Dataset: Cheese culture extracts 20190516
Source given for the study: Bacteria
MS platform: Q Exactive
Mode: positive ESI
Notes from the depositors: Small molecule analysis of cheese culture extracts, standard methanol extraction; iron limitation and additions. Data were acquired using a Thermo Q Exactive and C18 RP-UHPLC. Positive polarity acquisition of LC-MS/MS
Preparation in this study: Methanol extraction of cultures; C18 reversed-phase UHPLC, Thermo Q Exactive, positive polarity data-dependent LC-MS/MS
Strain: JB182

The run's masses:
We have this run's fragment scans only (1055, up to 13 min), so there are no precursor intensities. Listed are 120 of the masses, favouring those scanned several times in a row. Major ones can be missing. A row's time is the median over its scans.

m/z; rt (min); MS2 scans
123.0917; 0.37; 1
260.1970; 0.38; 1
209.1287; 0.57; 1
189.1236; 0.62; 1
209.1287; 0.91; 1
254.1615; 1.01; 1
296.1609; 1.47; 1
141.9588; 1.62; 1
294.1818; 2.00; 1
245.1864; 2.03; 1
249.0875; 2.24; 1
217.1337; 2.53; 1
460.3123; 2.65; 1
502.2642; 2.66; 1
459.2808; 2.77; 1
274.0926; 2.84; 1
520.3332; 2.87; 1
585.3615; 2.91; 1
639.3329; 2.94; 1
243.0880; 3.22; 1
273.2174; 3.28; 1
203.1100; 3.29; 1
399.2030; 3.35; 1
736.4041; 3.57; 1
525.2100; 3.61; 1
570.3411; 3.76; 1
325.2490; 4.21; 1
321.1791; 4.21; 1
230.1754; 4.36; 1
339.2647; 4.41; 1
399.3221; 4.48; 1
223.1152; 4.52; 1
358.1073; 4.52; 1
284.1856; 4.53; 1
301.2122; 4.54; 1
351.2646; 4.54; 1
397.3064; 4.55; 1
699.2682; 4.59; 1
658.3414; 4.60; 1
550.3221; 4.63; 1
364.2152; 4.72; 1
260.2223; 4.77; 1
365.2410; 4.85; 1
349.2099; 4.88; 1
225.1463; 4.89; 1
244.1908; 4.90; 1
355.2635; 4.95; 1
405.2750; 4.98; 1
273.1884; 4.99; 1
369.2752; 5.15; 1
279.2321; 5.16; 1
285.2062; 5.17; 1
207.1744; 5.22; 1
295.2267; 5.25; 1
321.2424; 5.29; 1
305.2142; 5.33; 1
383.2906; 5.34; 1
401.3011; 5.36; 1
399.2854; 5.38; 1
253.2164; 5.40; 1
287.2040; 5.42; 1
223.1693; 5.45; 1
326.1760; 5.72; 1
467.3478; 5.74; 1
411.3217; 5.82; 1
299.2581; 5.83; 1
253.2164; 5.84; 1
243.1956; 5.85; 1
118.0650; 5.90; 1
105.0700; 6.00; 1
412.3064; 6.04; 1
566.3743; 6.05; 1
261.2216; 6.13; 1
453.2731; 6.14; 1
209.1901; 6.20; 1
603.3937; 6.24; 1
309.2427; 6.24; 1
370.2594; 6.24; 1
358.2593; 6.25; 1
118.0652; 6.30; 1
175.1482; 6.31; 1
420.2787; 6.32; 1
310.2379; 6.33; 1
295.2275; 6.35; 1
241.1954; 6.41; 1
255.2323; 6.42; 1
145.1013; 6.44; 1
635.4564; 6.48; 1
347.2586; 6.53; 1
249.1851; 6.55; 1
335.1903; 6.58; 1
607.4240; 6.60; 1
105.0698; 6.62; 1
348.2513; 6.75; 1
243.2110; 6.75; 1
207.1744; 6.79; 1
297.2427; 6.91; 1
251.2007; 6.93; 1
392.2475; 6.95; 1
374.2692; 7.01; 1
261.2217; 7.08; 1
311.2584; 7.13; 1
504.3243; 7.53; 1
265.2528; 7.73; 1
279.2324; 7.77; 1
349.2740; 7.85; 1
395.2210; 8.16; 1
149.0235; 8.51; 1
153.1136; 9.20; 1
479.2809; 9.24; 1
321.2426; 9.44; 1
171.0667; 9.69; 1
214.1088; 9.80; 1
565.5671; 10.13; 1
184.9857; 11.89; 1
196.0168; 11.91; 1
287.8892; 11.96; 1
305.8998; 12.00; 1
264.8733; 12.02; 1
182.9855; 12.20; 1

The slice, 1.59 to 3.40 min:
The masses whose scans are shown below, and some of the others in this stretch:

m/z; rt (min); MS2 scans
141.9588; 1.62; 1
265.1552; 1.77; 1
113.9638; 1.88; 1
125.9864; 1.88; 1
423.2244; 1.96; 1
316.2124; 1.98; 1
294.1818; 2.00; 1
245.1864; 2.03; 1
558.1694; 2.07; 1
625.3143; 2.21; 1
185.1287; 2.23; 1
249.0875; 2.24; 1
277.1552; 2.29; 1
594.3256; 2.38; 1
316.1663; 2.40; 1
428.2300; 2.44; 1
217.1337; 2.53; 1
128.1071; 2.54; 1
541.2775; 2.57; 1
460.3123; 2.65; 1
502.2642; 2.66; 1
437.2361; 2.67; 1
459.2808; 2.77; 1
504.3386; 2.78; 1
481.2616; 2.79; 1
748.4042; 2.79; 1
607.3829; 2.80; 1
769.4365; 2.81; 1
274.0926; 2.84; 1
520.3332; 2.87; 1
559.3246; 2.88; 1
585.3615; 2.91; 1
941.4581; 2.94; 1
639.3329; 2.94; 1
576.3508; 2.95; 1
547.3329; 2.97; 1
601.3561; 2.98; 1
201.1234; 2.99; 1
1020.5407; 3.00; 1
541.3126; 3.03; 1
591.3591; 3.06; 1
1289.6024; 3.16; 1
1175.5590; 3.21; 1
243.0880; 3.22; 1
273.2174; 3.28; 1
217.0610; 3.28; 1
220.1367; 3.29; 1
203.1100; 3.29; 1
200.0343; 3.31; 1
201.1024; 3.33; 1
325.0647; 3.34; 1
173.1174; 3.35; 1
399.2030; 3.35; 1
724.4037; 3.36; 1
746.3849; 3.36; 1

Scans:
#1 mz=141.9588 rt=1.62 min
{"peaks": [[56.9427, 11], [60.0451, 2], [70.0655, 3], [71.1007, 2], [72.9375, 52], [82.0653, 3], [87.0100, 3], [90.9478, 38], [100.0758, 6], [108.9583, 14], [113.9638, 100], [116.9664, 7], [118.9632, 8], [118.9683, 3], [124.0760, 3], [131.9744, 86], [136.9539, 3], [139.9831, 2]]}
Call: Reads as inorganic or metal-containing ion.

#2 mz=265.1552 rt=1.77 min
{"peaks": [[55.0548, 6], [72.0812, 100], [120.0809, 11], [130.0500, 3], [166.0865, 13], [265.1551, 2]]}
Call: Assigned product ions: 166.0865 C9H12NO2+, 120.0809 C8H10N+, 72.0812 C4H10N+, 55.0548 C4H7+. [M+H]+ of C14H20N2O3; probably Valylphenylalanine, CC(C)C(N)C(=O)NC(Cc1ccccc1)C(=O)O or a near isomer. Class: Carboxylic acids and derivatives.

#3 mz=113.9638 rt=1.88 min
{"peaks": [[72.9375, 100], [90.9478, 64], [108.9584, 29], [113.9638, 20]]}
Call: Likely iron adduct ion: FeC2H4NO+.

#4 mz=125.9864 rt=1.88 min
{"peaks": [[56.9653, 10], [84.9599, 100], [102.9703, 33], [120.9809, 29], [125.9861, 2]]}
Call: Likely calcium adduct ion: CaC3H4NO2+.

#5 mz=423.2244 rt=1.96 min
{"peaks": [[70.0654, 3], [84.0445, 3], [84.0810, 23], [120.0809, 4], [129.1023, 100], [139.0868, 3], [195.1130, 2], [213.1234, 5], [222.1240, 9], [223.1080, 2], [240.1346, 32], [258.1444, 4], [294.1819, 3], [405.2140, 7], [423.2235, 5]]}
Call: Assigned ions: 405.2140 C20H29N4O5+, 240.1346 C11H18N3O3+, 222.1240 C11H16N3O2+, 213.1234 C10H17N2O3+, 129.1023 C6H13N2O+, 84.0810 C5H10N+. [M+H]+ of C20H30N4O6; probably Glu-Lys-Phe, NCCCCC(NC(=O)C(N)CCC(=O)O)C(=O)NC(Cc1ccccc1)C(=O)O or a near isomer.

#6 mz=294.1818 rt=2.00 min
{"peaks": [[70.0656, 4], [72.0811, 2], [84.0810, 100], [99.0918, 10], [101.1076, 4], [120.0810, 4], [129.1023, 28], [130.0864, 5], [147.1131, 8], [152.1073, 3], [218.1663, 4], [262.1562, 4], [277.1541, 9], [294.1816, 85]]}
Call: Assigned ions: 277.1541 C15H21N2O3+, 129.1023 C6H13N2O+, 99.0918 C5H11N2+, 84.0810 C5H10N+. Tentatively Lysylphenylalanine, NCCCCC(N)C(=O)NC(Cc1ccccc1)C(=O)O or a related isomer (C15H23N3O3, [M+H]+). Class: Carboxylic acids and derivatives.
Ranked candidates for C15H23N3O3 [M+H]+:
- Lysylphenylalanine, NCCCCC(N)C(=O)NC(Cc1ccccc1)C(=O)O 0.35
- phenylalanyllysine, NCCCCC(NC(=O)C(N)Cc1ccccc1)C(=O)O 0.06
- not listed 0.59

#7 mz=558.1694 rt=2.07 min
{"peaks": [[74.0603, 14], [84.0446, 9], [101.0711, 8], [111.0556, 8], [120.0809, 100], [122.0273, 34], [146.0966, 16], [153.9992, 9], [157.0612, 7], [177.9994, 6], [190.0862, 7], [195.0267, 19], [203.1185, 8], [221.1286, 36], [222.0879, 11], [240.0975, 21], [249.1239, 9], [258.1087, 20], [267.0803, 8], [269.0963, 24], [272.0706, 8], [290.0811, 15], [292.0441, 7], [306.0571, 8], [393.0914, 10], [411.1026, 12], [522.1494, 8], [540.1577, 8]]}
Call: Assigned ions: 221.1286 C12H17N2O2+, 120.0809 C8H10N+. Ion C22H32N5O8S2+, likely [M+H]+ of C22H31N5O8S2; structure open.
Ranked candidates for C22H31N5O8S2 [M+H]+:
- CC(O)C1NC(=O)C(CO)NC(=O)C(N)CSSCC(C(=O)O)NC(=O)C(Cc2ccccc2)NC1=O (in silico) 0.10
- not listed 0.90

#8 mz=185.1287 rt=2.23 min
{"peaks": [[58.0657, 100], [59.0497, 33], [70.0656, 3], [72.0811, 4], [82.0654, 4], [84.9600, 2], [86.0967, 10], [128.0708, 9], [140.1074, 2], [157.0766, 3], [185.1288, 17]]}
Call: Fragments: 128.0708 C6H10NO2+, 86.0967 C5H12N+, 59.0497 C3H7O+, 58.0657 C3H8N+. Ion C9H17N2O2+, likely [M+H]+ of C9H16N2O2; structure open.
Ranked candidates for C9H16N2O2 [M+H]+:
- 3,3-dimethyl-6-propan-2-ylpiperazine-2,5-dione, CC(C)C1NC(=O)C(C)(C)NC1=O 0.17
- not listed 0.83

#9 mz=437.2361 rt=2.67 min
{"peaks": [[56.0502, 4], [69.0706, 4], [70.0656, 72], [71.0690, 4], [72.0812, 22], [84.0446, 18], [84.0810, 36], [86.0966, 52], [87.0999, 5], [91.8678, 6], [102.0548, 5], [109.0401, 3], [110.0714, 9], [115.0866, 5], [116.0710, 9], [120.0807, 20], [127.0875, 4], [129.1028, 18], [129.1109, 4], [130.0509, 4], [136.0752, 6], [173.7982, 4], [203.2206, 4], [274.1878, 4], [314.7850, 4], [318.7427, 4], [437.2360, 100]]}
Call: Low-mass fragments fit 120.0807 C8H10N+, 86.0966 C5H12N+, 84.0810 C5H10N+, 72.0812 C4H10N+, 70.0656 C4H8N+. Often a marker: 120.0807 (phenylalanine immonium), 86.0966 (leucine or isoleucine immonium), 84.0810 (lysine or pipecolate immonium); isomers are possible. Ranked ion formulas (unconfirmed): C16H33N6O8+ 0.09. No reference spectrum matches.

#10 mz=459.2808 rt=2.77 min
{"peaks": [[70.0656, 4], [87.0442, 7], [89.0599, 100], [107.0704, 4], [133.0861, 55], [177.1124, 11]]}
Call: Fragments: 177.1124 C8H17O4+, 133.0861 C6H13O3+, 89.0599 C4H9O2+. decaethylene glycol, OCCOCCOCCOCCOCCOCCOCCOCCOCCOCCO; C20H42O11, [M+H]+. No standard was run. Class: Organooxygen compounds.
Ranked candidates for C20H42O11 [M+H]+:
- decaethylene glycol, OCCOCCOCCOCCOCCOCCOCCOCCOCCOCCO 0.91
- not listed 0.09

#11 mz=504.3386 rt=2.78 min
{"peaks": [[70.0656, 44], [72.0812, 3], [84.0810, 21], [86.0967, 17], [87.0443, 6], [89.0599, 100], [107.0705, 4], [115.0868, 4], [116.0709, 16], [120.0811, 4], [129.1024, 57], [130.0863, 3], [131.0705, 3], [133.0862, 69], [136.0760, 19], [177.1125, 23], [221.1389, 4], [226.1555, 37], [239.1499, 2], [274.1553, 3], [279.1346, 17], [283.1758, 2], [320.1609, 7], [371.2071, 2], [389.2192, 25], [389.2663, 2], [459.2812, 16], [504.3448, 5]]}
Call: Mass differences fit C2H7N to 459.2812. Fragment formulas: 459.2812 C20H43O11+, 177.1125 C8H17O4+, 133.0862 C6H13O3+, 107.0705 C4H11O3+, 89.0599 C4H9O2+, 87.0443 C4H7O2+. Ion formula probably C22H50NO11+.

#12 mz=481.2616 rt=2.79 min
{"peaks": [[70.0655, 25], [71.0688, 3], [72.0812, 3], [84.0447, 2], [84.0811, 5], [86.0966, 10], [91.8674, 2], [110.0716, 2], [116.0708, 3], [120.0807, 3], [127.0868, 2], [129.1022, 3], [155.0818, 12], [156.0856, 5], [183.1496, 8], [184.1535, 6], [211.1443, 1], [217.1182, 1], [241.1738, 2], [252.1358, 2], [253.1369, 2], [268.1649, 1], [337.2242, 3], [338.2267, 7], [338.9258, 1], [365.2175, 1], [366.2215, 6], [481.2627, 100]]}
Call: Elutes with scan 10, and together they fit one molecule, C20H42O11, as [M+H]+ there and [M+Na]+ here. From this scan alone: Low-mass fragments fit 155.0818 C7H11N2O2+, 86.0966 C5H12N+, 84.0811 C5H10N+, 72.0812 C4H10N+, 70.0655 C4H8N+. Often a marker: 86.0966 (leucine or isoleucine immonium), 84.0811 (lysine or pipecolate immonium), 70.0655 (proline immonium); isomers are possible. Formula: undetermined. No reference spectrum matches.

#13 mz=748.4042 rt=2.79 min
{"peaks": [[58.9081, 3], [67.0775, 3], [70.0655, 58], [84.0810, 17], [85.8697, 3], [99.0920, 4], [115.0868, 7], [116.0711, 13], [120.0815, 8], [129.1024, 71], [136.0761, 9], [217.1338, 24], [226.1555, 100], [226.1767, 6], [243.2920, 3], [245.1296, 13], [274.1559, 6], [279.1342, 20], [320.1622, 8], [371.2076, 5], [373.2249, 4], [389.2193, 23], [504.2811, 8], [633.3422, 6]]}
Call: Low-mass fragments fit 136.0761 C8H10NO+, 129.1024 C6H13N2O+, 116.0711 C5H10NO2+, 84.0810 C5H10N+, 70.0655 C4H8N+. Often a marker: 84.0810 (lysine or pipecolate immonium), 70.0655 (proline immonium); isomers are possible. Formula: undetermined. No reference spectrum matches.

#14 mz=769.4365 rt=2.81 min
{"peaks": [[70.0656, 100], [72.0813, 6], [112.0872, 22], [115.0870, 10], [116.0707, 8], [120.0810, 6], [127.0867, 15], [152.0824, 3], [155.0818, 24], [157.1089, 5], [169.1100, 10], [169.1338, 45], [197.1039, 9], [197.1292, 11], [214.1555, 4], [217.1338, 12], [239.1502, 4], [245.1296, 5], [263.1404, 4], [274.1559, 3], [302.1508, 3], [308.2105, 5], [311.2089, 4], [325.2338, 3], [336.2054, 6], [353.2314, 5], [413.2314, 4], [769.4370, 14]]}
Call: Low-mass fragments fit 169.1338 C9H17N2O+, 155.0818 C7H11N2O2+, 127.0867 C6H11N2O+, 112.0872 C5H10N3+, 70.0656 C4H8N+. Often a marker: 70.0656 (proline immonium); isomers are possible. Formula: undetermined. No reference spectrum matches.

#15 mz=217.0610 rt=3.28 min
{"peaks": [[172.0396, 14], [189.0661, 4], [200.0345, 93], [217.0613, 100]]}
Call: Fragments: 200.0345 C11H6NO3+, 189.0661 C10H9N2O2+, 172.0396 C10H6NO2+. The ion is C11H9N2O3+.

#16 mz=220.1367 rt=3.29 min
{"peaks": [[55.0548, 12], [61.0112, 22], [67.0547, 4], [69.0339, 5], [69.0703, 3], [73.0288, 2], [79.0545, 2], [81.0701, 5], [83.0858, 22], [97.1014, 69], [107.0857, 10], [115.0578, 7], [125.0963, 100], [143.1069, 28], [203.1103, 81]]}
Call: Fragments: 203.1103 C10H19O2S+, 125.0963 C8H13O+, 97.1014 C7H13+. The ion is C10H22NO2S+.

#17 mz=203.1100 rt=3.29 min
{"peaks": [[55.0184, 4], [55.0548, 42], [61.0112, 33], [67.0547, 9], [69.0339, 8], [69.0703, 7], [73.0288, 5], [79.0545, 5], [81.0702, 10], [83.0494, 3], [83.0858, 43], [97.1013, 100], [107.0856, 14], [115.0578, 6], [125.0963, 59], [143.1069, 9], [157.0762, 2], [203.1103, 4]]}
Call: Fragment formulas: 125.0963 C8H13O+, 97.1013 C7H13+, 83.0858 C6H11+, 55.0548 C4H7+. The ion is C10H19O2S+.

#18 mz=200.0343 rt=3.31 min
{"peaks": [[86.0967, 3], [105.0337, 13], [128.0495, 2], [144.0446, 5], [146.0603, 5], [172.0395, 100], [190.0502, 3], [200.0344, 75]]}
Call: Fragment formulas: 172.0395 C10H6NO2+, 144.0446 C9H6NO+. The ion is C11H6NO3+.

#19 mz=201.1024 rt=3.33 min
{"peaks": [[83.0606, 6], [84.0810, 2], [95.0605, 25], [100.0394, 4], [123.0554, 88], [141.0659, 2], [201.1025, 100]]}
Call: Assigned product ions: 123.0554 C6H7N2O+, 95.0605 C5H7N2+, 83.0606 C4H7N2+. Ion C12H13N2O+, likely [M+H]+ of C12H12N2O; structure open.
Ranked candidates for C12H12N2O [M+H]+:
- 3-benzyl-5-methyl-1H-pyrazin-2-one, Cc1c[nH]c(=O)c(Cc2ccccc2)n1 0.19
- Cc1cnc(Cc2ccccc2)c(=O)[nH]1 (in silico) 0.04
- not listed 0.77

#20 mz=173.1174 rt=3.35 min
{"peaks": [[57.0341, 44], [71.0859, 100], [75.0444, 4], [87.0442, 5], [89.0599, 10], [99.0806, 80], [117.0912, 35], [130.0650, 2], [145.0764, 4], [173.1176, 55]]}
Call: Fragments: 117.0912 C6H13O2+, 99.0806 C6H11O+, 89.0599 C4H9O2+, 87.0442 C4H7O2+, 71.0859 C5H11+, 57.0341 C3H5O+. The ion is C9H17O3+.

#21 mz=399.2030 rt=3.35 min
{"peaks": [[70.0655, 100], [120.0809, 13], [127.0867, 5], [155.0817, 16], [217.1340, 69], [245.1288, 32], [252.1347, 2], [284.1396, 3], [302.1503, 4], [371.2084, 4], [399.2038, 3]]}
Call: Fragment formulas: 245.1288 C14H17N2O2+, 217.1340 C13H17N2O+, 155.0817 C7H11N2O2+, 127.0867 C6H11N2O+, 120.0809 C8H10N+, 70.0655 C4H8N+. Ion C21H27N4O4+, likely [M+H]+ of C21H26N4O4; structure open.

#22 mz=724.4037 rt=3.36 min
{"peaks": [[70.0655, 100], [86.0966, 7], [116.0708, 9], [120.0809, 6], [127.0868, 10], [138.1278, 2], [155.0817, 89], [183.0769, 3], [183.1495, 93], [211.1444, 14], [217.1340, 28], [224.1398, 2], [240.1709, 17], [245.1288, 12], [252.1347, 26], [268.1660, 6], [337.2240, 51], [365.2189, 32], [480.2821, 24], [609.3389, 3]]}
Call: Fragments: 337.2240 C17H29N4O3+, 183.1495 C10H19N2O+, 155.0817 C7H11N2O2+, 70.0655 C4H8N+. Ion C37H54N7O8+, likely [M+H]+ of C37H53N7O8; structure open. Class: Polypeptides.
Ranked candidates for C37H53N7O8 [M+H]+:
- CCC(C)C(NC(=O)C1CCCN1C(=O)CNC(=O)C1CCCN1C(=O)C(Cc1ccccc1)NC(=O)C1CCCN1)C(=O)N1CCCC1C(=O)O (in silico) 0.09
- CC(C)CC(NC(=O)C1CCCN1C(=O)CNC(=O)C1CCCN1C(=O)C(Cc1ccccc1)NC(=O)C1CCCN1)C(=O)N1CCCC1C(=O)O (in silico) 0.03
- not listed 0.88

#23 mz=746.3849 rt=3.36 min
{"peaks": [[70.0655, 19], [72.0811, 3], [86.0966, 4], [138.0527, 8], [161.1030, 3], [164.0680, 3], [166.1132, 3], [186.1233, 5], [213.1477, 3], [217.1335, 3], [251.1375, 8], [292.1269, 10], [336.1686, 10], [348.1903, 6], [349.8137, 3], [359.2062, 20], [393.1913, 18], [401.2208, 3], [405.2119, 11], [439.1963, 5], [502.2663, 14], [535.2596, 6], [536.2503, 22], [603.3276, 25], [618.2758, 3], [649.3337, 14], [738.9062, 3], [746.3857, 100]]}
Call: Elutes with scan 22, and together they fit one molecule, C37H53N7O8, as [M+H]+ there and [M+Na]+ here. That would make the ion C37H53N7NaO8+.

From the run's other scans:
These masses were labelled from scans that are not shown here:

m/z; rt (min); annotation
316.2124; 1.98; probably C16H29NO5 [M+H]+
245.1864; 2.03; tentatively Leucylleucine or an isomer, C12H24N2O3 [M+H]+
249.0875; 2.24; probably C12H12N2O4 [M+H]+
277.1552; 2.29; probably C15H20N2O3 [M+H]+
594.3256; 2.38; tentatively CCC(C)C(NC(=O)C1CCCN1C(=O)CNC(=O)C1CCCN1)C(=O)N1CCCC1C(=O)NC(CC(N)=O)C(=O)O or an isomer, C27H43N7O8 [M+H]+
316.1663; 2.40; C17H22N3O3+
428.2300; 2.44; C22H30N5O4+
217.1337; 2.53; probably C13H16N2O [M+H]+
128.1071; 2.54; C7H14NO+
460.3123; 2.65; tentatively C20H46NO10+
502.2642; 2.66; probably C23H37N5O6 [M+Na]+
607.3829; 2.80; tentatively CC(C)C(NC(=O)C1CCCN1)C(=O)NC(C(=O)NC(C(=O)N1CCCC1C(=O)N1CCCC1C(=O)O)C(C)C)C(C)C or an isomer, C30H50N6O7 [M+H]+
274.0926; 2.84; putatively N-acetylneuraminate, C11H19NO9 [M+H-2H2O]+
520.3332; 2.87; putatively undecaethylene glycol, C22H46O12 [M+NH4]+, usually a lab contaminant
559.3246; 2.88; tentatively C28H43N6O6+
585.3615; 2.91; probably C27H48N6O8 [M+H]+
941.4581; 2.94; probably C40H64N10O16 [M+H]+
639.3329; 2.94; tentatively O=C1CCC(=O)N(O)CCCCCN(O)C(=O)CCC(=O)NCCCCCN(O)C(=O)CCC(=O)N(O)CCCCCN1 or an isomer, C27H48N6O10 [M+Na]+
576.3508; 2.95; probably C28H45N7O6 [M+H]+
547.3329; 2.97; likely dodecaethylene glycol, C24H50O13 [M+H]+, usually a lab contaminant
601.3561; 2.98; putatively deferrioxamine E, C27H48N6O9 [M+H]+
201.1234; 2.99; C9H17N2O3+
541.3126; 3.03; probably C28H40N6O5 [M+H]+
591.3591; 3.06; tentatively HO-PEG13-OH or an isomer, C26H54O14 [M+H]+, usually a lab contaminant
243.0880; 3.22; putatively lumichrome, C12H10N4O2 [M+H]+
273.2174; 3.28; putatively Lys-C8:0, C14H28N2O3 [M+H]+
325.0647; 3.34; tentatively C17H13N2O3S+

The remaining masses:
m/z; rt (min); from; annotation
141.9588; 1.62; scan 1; probably an inorganic or metal-containing ion
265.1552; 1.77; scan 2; likely Valylphenylalanine or an isomer, C14H20N2O3 [M+H]+
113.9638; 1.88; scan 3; probably an iron adduct ion
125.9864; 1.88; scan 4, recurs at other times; probably a calcium adduct ion (perhaps background, or a peak's tail)
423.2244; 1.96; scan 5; likely Glu-Lys-Phe or an isomer, C20H30N4O6 [M+H]+
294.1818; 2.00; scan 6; tentatively Lysylphenylalanine or an isomer, C15H23N3O3 [M+H]+
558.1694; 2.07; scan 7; probably C22H31N5O8S2 [M+H]+
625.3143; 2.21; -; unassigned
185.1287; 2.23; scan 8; probably C9H16N2O2 [M+H]+
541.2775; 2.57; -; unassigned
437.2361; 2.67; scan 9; unassigned
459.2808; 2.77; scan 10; decaethylene glycol, C20H42O11 [M+H]+, usually a lab contaminant
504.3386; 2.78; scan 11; tentatively C22H50NO11+
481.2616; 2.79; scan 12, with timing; probably [M+Na]+ of the molecule that gives 459.2808 (decaethylene glycol), usually a lab contaminant
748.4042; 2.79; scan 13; unassigned
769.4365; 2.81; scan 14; unassigned
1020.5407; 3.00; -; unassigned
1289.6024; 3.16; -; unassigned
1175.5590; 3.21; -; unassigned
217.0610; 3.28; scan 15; C11H9N2O3+
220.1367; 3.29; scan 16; C10H22NO2S+
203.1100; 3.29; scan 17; C10H19O2S+
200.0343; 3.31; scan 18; C11H6NO3+
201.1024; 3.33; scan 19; probably C12H12N2O [M+H]+
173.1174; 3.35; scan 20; C9H17O3+
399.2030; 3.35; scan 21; probably C21H26N4O4 [M+H]+
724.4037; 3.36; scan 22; probably C37H53N7O8 [M+H]+
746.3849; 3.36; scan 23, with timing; probably [M+Na]+ of the molecule that gives 724.4037 (C37H53N7O8)

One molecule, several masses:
- At 2.77 min, 2 masses probably come from one molecule, decaethylene glycol (C20H42O11), usually a lab contaminant: 459.2808 [M+H]+ and 481.2616 [M+Na]+.
- At 3.36 min, 2 masses probably come from one molecule, C37H53N7O8: 724.4037 [M+H]+ and 746.3849 [M+Na]+.